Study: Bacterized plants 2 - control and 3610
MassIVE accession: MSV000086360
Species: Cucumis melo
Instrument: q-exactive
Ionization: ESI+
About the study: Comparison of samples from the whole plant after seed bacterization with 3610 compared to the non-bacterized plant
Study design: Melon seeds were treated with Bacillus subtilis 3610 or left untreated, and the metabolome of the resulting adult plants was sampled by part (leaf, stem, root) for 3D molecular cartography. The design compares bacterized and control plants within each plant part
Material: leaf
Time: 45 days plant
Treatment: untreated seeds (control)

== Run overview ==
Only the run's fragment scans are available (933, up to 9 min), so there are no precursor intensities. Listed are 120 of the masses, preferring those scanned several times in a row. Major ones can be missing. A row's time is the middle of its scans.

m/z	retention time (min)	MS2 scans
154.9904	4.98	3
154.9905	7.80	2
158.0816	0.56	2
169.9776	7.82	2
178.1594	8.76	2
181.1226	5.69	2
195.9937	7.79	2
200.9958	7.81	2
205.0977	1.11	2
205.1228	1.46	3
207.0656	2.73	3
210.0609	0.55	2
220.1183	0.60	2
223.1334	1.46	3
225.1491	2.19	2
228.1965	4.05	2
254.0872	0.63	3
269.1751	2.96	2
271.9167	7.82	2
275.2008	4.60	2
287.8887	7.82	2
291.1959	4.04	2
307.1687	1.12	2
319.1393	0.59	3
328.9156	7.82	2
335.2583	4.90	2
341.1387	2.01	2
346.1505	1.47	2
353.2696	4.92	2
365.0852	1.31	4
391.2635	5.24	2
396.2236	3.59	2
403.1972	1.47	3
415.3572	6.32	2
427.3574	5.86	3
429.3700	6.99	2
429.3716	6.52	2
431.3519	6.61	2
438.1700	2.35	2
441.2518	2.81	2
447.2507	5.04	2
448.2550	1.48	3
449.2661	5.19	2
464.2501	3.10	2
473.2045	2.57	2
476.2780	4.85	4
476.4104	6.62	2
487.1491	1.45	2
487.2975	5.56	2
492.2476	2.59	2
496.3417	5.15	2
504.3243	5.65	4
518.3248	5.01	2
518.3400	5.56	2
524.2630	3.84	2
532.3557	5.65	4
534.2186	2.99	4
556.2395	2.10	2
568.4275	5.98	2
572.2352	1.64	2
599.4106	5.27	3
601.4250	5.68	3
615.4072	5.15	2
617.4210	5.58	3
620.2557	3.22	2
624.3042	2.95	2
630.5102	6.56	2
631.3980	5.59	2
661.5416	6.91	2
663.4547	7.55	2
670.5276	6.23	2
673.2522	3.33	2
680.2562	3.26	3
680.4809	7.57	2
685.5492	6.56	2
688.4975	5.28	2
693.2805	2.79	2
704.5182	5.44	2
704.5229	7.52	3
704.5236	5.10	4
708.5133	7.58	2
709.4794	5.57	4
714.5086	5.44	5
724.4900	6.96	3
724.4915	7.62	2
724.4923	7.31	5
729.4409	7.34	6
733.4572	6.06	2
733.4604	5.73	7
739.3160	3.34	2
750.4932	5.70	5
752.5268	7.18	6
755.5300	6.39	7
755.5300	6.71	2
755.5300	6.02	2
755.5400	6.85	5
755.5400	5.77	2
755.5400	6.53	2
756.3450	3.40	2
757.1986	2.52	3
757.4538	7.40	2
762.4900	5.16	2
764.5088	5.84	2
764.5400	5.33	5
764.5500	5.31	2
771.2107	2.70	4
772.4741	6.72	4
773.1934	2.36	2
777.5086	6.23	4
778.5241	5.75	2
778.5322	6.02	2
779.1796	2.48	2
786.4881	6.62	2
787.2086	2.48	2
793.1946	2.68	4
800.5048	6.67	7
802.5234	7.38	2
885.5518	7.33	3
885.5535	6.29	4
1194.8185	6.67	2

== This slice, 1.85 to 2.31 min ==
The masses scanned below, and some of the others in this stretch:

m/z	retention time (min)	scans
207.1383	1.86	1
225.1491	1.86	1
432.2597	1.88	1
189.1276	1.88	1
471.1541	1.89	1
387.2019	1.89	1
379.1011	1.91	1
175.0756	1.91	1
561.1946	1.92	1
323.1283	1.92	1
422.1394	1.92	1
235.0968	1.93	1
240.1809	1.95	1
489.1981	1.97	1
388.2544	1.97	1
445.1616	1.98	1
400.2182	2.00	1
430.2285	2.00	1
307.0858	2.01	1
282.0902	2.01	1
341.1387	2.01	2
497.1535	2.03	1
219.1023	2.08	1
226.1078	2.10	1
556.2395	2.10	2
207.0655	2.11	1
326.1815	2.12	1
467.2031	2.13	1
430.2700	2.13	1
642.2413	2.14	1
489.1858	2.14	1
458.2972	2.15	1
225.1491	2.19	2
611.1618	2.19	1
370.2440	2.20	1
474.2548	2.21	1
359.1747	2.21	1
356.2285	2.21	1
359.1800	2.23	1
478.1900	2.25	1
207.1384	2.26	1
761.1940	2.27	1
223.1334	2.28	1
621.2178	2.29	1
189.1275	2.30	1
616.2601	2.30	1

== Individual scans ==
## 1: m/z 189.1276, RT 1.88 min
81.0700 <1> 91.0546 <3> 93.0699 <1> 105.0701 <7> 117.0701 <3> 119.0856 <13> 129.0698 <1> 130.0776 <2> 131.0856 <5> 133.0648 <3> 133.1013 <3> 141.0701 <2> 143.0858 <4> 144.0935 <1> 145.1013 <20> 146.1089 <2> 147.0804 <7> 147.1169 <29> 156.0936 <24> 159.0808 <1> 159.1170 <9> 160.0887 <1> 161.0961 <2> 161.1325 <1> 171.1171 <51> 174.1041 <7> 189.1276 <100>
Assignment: The ion is C13H17O+. (p = 1.00).
Peak assignments:
91.0546 C7H7+ (C6H10O lost)
105.0701 C8H9+ (C5H8O lost)
117.0701 C9H9+ (C4H8O lost)
119.0856 C9H11+ (C4H6O lost)
131.0856 C10H11+ (C3H6O lost)
133.0648 C9H9O+ (C4H8 lost)
133.1013 C10H13+ (C3H4O lost)
143.0858 C11H11+ (C2H6O lost)
145.1013 C11H13+ (C2H4O lost)
147.0804 C10H11O+ (C3H6 lost)
147.1169 C11H15+ (C2H2O lost)
156.0936 C12H12+•
159.1170 C12H15+ (CH2O lost)
161.0961 C11H13O+ (C2H4 lost)
171.1171 C13H15+ (H2O lost)
174.1041 C12H14O+•
189.1276 C13H17O+ precursor

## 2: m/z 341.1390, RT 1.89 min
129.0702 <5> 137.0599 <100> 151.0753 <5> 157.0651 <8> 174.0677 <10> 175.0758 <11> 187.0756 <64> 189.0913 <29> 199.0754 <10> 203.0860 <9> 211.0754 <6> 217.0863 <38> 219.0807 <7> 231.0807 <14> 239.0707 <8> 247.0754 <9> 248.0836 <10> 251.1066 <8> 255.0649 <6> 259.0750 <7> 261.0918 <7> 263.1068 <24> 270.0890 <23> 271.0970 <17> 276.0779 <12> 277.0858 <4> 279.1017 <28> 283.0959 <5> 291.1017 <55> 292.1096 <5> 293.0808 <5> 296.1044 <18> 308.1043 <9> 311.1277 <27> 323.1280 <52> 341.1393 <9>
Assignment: The ion is C20H21O5+. (p = 1.00).
Peak assignments:
129.0702 C10H9+
137.0599 C8H9O2+
151.0753 C9H11O2+ (C11H10O3 lost)
157.0651 C11H9O+ (C9H12O4 lost)
174.0677 C11H10O2+•
175.0758 C11H11O2+ (C9H10O3 lost)
187.0756 C12H11O2+ (C8H10O3 lost)
189.0913 C12H13O2+ (C8H8O3 lost)
199.0754 C13H11O2+ (C7H10O3 lost)
203.0860 C16H11+ (C4H10O5 lost)
211.0754 C14H11O2+ (C6H10O3 lost)
217.0863 C13H13O3+ (C7H8O2 lost)
219.0807 C16H11O+ (C4H10O4 lost)
231.0807 C17H11O+
239.0707 C15H11O3+ (C5H10O2 lost)
247.0754 C17H11O2+
248.0836 C17H12O2+•
251.1066 C17H15O2+ (C3H6O3 lost)
255.0649 C15H11O4+ (C5H10O lost)
259.0750 C18H11O2+
261.0918 C18H13O2+
263.1068 C18H15O2+ (C2H6O3 lost)
270.0890 C16H14O4+•
271.0970 C16H15O4+ (C4H6O lost)
276.0779 C18H12O3+•
277.0858 C18H13O3+
279.1017 C18H15O3+ (C2H6O2 lost)
283.0959 C17H15O4+ (C3H6O lost)
291.1017 C19H15O3+
293.0808 C18H13O4+
296.1044 C18H16O4+•
311.1277 C19H19O4+ (CH2O lost)
323.1280 C20H19O4+ (H2O lost)
341.1393 C20H21O5+ precursor

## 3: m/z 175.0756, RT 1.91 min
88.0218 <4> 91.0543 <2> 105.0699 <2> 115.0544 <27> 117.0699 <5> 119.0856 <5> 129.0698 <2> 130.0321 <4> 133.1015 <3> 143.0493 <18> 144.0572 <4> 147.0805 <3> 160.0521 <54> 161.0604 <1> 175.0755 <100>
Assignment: The ion is C11H11O2+. (p = 1.00).
Peak assignments:
105.0699 C8H9+ (C3H2O2 lost)
115.0544 C9H7+ (C2H4O2 lost)
117.0699 C9H9+ (C2H2O2 lost)
119.0856 C9H11+ (C2O2 lost)
143.0493 C10H7O+ (CH4O lost)
147.0805 C10H11O+ (CO lost)
160.0521 C10H8O2+•
175.0755 C11H11O2+ precursor

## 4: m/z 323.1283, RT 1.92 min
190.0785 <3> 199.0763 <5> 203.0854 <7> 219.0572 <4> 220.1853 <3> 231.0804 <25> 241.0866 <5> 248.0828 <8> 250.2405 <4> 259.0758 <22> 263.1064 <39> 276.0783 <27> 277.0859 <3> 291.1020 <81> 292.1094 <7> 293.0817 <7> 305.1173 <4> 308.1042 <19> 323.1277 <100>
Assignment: The ion is C20H19O4+. (p = 1.00).
Peak assignments:
199.0763 C13H11O2+ (C7H8O2 lost)
203.0854 C16H11+ (C4H8O4 lost)
231.0804 C17H11O+ (C3H8O3 lost)
241.0866 C15H13O3+ (C5H6O lost)
259.0758 C18H11O2+
263.1064 C18H15O2+ (C2H4O2 lost)
276.0783 C18H12O3+•
277.0859 C18H13O3+ (C2H6O lost)
291.1020 C19H15O3+ (CH4O lost)
293.0817 C18H13O4+ (C2H6 lost)
305.1173 C20H17O3+ (H2O lost)
308.1042 C19H16O4+•
323.1277 C20H19O4+ precursor

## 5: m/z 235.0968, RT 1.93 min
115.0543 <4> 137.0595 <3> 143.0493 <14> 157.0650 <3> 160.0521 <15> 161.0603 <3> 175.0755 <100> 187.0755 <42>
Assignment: The ion is C13H15O4+. (p = 1.00).
Peak assignments:
143.0493 C10H7O+ (C3H8O3 lost)
160.0521 C10H8O2+•
175.0755 C11H11O2+ (C2H4O2 lost)
187.0755 C12H11O2+ (CH4O2 lost)
Candidates for C13H16O5 [M+H-H2O]+, with the chance of each:
0.11 COc1cc(C2OCC3C(O)OCC23)ccc1O (in silico)
0.89 other

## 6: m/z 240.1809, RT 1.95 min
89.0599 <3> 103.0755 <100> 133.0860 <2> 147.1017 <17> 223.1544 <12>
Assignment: [M+NH4]+ of C10H22O5: Tetraglyme, COCCOCCOCCOCCOC. (p = 0.97).
Peak assignments:
103.0755 C5H11O2+ from *CCOCCOC
147.1017 C7H15O3+ from *CCOCCOCCOC
223.1544 C10H23O5+ (NH3 lost)
Candidates for C10H22O5 [M+NH4]+, with the chance of each:
0.97 Tetraglyme, COCCOCCOCCOCCOC
0.03 other

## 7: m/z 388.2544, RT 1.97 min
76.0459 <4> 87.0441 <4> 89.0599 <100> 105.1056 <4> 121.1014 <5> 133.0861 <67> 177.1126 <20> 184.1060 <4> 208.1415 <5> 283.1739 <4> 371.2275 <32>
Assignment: [M+NH4]+ of C16H34O9: Octaethylene glycol, OCCOCCOCCOCCOCCOCCOCCOCCO. (p = 0.90).
Peak assignments:
87.0441 C4H7O2+
89.0599 C4H9O2+ from *CCOCCO
121.1014 C9H13+
133.0861 C6H13O3+ from *CCOCCOCCO
177.1126 C8H17O4+ from *CCOCCOCCOCCO
371.2275 C16H35O9+ (NH3 lost)
Candidates for C16H34O9 [M+NH4]+, with the chance of each:
0.90 Octaethylene glycol, OCCOCCOCCOCCOCCOCCOCCOCCO
0.10 other

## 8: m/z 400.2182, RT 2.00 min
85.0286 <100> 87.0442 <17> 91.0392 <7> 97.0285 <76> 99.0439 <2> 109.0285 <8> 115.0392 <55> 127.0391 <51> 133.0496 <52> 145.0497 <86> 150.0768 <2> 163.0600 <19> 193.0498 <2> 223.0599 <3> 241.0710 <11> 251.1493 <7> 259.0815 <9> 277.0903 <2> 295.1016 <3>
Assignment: Ion C16H34NO10+, likely [M+NH4]+ of C16H30O10; structure open. (p = 1.00).
Peak assignments:
85.0286 C4H5O2+
87.0442 C4H7O2+
91.0392 C3H7O3+
97.0285 C5H5O2+
109.0285 C6H5O2+
115.0392 C5H7O3+
127.0391 C6H7O3+
133.0496 C5H9O4+
145.0497 C6H9O4+
163.0600 C6H11O5+
251.1493 C11H23O6+ (C5H11NO4 lost)
Candidates for C16H30O10 [M+NH4]+, with the chance of each:
0.13 CC(C)CCOC1OC(COC2OCC(O)C(O)C2O)C(O)C(O)C1O
0.07 CCCCCOC1OC(COC2OCC(O)C(O)C2O)C(O)C(O)C1O (in silico)
0.80 other

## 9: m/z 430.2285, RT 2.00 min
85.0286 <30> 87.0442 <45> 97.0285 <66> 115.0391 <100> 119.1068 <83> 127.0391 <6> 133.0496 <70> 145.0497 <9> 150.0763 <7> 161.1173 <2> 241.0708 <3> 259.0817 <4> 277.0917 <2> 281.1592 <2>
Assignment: Ion C17H36NO11+, likely [M+NH4]+ of C17H32O11; structure open. (p = 0.97).
Peak assignments:
85.0286 C4H5O2+
87.0442 C4H7O2+
97.0285 C5H5O2+
115.0391 C5H7O3+
119.1068 C6H15O2+
127.0391 C6H7O3+
133.0496 C5H9O4+
145.0497 C6H9O4+
150.0763 C5H12NO4+

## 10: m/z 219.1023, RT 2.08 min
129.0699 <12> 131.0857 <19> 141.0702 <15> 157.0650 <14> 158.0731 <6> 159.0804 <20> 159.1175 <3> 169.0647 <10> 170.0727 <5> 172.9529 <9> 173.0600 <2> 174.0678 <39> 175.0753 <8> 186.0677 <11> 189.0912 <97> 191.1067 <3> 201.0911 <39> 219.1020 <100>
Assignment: The ion is C13H15O3+. (p = 1.00).
Peak assignments:
129.0699 C10H9+ (C3H6O3 lost)
131.0857 C10H11+ (C3H4O3 lost)
141.0702 C11H9+ (C2H6O3 lost)
157.0650 C11H9O+ (C2H6O2 lost)
159.0804 C11H11O+ (C2H4O2 lost)
169.0647 C12H9O+
174.0678 C11H10O2+•
175.0753 C11H11O2+ (C2H4O lost)
186.0677 C12H10O2+•
189.0912 C12H13O2+ (CH2O lost)
201.0911 C13H13O2+ (H2O lost)
219.1020 C13H15O3+ precursor

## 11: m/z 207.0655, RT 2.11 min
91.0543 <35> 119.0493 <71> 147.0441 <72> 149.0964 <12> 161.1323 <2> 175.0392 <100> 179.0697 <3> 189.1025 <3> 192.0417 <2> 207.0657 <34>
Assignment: The ion is C11H11O4+. (p = 1.00).
Peak assignments:
91.0543 C7H7+ (C4H4O4 lost)
119.0493 C8H7O+ (C3H4O3 lost)
147.0441 C9H7O2+ (C2H4O2 lost)
175.0392 C10H7O3+ (CH4O lost)
207.0657 C11H11O4+ precursor

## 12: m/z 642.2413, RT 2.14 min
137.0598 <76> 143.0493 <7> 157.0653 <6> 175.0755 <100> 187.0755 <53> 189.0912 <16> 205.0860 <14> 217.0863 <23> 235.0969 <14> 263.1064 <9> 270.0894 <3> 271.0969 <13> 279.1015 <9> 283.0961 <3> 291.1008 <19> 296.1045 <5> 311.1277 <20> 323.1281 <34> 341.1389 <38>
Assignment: Ion C29H40NO15+, likely [M+NH4]+ of C29H36O15; structure open. (p = 0.99).
Peak assignments:
137.0598 C8H9O2+
143.0493 C10H7O+
157.0653 C11H9O+
175.0755 C11H11O2+
187.0755 C12H11O2+
189.0912 C12H13O2+
205.0860 C12H13O3+
217.0863 C13H13O3+
235.0969 C13H15O4+
263.1064 C18H15O2+
271.0969 C16H15O4+
279.1015 C18H15O3+
291.1008 C19H15O3+
311.1277 C19H19O4+
323.1281 C20H19O4+
341.1389 C20H21O5+

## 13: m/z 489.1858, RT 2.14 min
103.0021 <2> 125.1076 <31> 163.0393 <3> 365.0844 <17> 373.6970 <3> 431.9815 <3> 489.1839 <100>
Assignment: Small ions: 125.1076 C7H13N2+, 103.0021 C3H3O4+. No confident formula. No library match.

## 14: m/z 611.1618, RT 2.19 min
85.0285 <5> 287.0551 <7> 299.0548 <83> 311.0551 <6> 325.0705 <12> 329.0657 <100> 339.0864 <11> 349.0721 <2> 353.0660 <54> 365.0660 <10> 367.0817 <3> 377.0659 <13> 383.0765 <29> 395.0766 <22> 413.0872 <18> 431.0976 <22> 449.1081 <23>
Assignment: The ion is C27H31O16+. (p = 1.00).
Peak assignments:
85.0285 C4H5O2+
287.0551 C15H11O6+
299.0548 C16H11O6+
311.0551 C17H11O6+
325.0705 C18H13O6+
329.0657 C17H13O7+
339.0864 C19H15O6+
353.0660 C19H13O7+
383.0765 C20H15O8+
413.0872 C21H17O9+ (C6H14O7 lost)
431.0976 C21H19O10+ (C6H12O6 lost)
449.1081 C21H21O11+ (C6H10O5 lost)

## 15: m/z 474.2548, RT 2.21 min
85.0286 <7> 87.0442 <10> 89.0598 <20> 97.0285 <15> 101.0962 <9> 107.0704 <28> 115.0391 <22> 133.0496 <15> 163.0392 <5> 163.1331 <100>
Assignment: Ion C19H40NO12+, likely [M+NH4]+ of C19H36O12; structure open. (p = 0.99).
Peak assignments:
85.0286 C4H5O2+
87.0442 C4H7O2+
89.0598 C4H9O2+
97.0285 C5H5O2+
101.0962 C6H13O+
107.0704 C4H11O3+
115.0391 C5H7O3+
133.0496 C5H9O4+
163.0392 C9H7O3+
163.1331 C8H19O3+

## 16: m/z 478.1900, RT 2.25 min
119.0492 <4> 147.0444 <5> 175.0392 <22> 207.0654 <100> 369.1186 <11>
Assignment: Tentative formulas, best first: C18H33NNaO12+ 0.42. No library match.

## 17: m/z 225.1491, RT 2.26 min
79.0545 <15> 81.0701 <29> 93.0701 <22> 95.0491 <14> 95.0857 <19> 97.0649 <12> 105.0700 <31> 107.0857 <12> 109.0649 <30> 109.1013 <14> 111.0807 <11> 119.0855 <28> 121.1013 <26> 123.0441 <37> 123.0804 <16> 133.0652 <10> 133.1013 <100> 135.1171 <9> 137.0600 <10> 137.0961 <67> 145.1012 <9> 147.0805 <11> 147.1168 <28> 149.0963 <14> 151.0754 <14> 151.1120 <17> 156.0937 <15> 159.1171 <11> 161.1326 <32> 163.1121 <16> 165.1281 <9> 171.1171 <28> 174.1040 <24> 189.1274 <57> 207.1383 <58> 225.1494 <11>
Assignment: The ion is C13H21O3+. (p = 1.00).
Peak assignments:
79.0545 C6H7+ (C7H14O3 lost)
81.0701 C6H9+ (C7H12O3 lost)
93.0701 C7H9+ (C6H12O3 lost)
95.0491 C6H7O+ (C7H14O2 lost)
95.0857 C7H11+ (C6H10O3 lost)
97.0649 C6H9O+ (C7H12O2 lost)
105.0700 C8H9+ (C5H12O3 lost)
107.0857 C8H11+ (C5H10O3 lost)
109.0649 C7H9O+ (C6H12O2 lost)
109.1013 C8H13+ (C5H8O3 lost)
111.0807 C7H11O+ (C6H10O2 lost)
119.0855 C9H11+ (C4H10O3 lost)
121.1013 C9H13+ (C4H8O3 lost)
123.0441 C7H7O2+ (C6H14O lost)
123.0804 C8H11O+ (C5H10O2 lost)
133.1013 C10H13+ (C3H8O3 lost)
135.1171 C10H15+ (C3H6O3 lost)
137.0600 C8H9O2+ (C5H12O lost)
137.0961 C9H13O+ (C4H8O2 lost)
145.1012 C11H13+
147.0805 C10H11O+
147.1168 C11H15+ (C2H6O3 lost)
149.0963 C10H13O+ (C3H8O2 lost)
151.0754 C9H11O2+ (C4H10O lost)
151.1120 C10H15O+ (C3H6O2 lost)
156.0937 C12H12+•
159.1171 C12H15+
161.1326 C12H17+ (CH2O2 + H2O lost)
163.1121 C11H15O+ (C2H6O2 lost)
165.1281 C11H17O+ (C2H4O2 lost)
171.1171 C13H15+ (3 H2O lost)
174.1040 C12H14O+•
189.1274 C13H17O+ (2 H2O lost)
207.1383 C13H19O2+ (H2O lost)
225.1494 C13H21O3+ precursor

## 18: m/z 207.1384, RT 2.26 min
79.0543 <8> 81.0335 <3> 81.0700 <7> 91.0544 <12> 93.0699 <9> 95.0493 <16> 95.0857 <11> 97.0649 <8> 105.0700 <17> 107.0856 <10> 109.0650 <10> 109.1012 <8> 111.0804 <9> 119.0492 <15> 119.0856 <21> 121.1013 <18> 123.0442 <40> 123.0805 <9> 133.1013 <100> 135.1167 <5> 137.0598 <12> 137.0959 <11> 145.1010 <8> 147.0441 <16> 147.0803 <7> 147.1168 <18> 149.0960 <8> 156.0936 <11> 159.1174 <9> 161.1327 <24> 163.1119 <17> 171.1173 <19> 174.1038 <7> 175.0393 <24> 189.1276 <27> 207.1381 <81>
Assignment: The ion is C13H19O2+. (p = 1.00).
Peak assignments:
79.0543 C6H7+ (C7H12O2 lost)
81.0700 C6H9+ (C7H10O2 lost)
91.0544 C7H7+ (C6H12O2 lost)
93.0699 C7H9+ (C6H10O2 lost)
95.0493 C6H7O+ (C7H12O lost)
95.0857 C7H11+ (C6H8O2 lost)
97.0649 C6H9O+ (C7H10O lost)
105.0700 C8H9+ (C5H10O2 lost)
107.0856 C8H11+ (C5H8O2 lost)
109.0650 C7H9O+ (C6H10O lost)
109.1012 C8H13+ (C5H6O2 lost)
111.0804 C7H11O+ (C6H8O lost)
119.0492 C8H7O+ (C5H12O lost)
119.0856 C9H11+ (C4H8O2 lost)
121.1013 C9H13+ (C4H6O2 lost)
123.0442 C7H7O2+ (C6H12 lost)
123.0805 C8H11O+ (C5H8O lost)
133.1013 C10H13+ (C3H6O2 lost)
135.1167 C10H15+ (C3H4O2 lost)
137.0598 C8H9O2+ (C5H10 lost)
137.0959 C9H13O+ (C4H6O lost)
145.1010 C11H13+ (C2H6O2 lost)
147.0803 C10H11O+ (C3H8O lost)
147.1168 C11H15+ (C2H4O2 lost)
149.0960 C10H13O+ (C3H6O lost)
156.0936 C12H12+•
159.1174 C12H15+ (CH4O2 lost)
161.1327 C12H17+ (CH2O2 lost)
163.1119 C11H15O+ (C2H4O lost)
171.1173 C13H15+ (2 H2O lost)
189.1276 C13H17O+ (H2O lost)
207.1381 C13H19O2+ precursor

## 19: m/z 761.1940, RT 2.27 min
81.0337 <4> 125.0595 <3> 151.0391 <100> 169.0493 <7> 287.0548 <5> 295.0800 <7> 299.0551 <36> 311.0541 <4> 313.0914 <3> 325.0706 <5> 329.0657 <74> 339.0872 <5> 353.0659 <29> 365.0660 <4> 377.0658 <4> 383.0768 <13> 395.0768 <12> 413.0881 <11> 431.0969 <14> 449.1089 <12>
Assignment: Ion C35H37O19+, likely [M+H]+ of C35H36O19; structure open. (p = 1.00).
Peak assignments:
151.0391 C8H7O3+
169.0493 C8H9O4+
287.0548 C15H11O6+
299.0551 C16H11O6+
325.0706 C18H13O6+
329.0657 C17H13O7+
339.0872 C19H15O6+
353.0659 C19H13O7+
377.0658 C21H13O7+
383.0768 C20H15O8+
395.0768 C21H15O8+
413.0881 C21H17O9+
431.0969 C21H19O10+
449.1089 C21H21O11+
Candidates for C35H36O19 [M+H]+, with the chance of each:
0.16 COc1cc(C(=O)OCC2OC(OC3C(c4c(O)cc5oc(-c6ccc(O)c(O)c6)cc(=O)c5c4O)OC(CO)C(O)C3O)C(O)C(O)C2O)ccc1O (in silico)
0.06 COc1cc(C(=O)OCC2OC(Oc3cc4oc(-c5ccc(O)c(O)c5)cc(=O)c4c(O)c3C3OC(CO)C(O)C(O)C3O)C(O)C(O)C2O)ccc1O (in silico)
0.78 other

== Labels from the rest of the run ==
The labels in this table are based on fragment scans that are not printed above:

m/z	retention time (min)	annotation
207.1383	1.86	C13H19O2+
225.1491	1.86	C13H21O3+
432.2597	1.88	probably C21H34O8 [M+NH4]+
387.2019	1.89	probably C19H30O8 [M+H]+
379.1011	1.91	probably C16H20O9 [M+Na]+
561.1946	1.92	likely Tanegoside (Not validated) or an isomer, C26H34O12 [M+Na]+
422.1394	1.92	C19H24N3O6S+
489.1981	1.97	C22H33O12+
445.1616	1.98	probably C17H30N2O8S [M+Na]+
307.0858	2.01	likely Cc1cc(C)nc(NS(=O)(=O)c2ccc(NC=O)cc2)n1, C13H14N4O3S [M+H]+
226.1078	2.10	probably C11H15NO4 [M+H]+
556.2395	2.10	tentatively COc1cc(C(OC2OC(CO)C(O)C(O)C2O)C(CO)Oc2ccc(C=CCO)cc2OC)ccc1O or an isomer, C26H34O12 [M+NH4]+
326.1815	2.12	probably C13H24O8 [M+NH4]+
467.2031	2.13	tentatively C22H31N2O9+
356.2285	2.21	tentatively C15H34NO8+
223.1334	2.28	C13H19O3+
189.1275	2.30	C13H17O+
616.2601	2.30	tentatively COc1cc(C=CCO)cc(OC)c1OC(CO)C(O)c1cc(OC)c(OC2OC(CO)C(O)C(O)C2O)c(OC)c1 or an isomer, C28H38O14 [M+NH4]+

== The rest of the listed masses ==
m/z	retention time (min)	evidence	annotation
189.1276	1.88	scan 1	C13H17O+
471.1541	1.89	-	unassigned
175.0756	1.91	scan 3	C11H11O2+
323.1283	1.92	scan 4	C20H19O4+
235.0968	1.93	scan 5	C13H15O4+
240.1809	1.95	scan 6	Tetraglyme, C10H22O5 [M+NH4]+, usually a lab contaminant
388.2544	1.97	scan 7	Octaethylene glycol, C16H34O9 [M+NH4]+, usually a lab contaminant
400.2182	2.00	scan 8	probably C16H30O10 [M+NH4]+
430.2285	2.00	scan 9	probably C17H32O11 [M+NH4]+
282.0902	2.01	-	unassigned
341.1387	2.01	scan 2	C20H21O5+
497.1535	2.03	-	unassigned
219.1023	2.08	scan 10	C13H15O3+
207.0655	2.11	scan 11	C11H11O4+
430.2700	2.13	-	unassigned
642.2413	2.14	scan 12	probably C29H36O15 [M+NH4]+
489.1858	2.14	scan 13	unassigned
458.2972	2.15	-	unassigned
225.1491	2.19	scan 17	C13H21O3+
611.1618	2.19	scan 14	C27H31O16+
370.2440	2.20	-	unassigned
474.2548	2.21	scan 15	probably C19H36O12 [M+NH4]+
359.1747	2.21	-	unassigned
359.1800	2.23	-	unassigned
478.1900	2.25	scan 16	unassigned
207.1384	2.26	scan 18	C13H19O2+
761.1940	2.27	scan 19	probably C35H36O19 [M+H]+
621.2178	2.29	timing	probably [M+Na]+ of the molecule that gives 616.2601 (C28H38O14)

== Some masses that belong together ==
- At 2.30 min, 2 masses probably come from one molecule, tentatively COc1cc(C=CCO)cc(OC)c1OC(CO)C(O)c1cc(OC)c(OC2OC(CO)C(O)C(O)C2O)c(OC)c1 or an isomer (C28H38O14): 616.2601 [M+NH4]+ and 621.2178 [M+Na]+.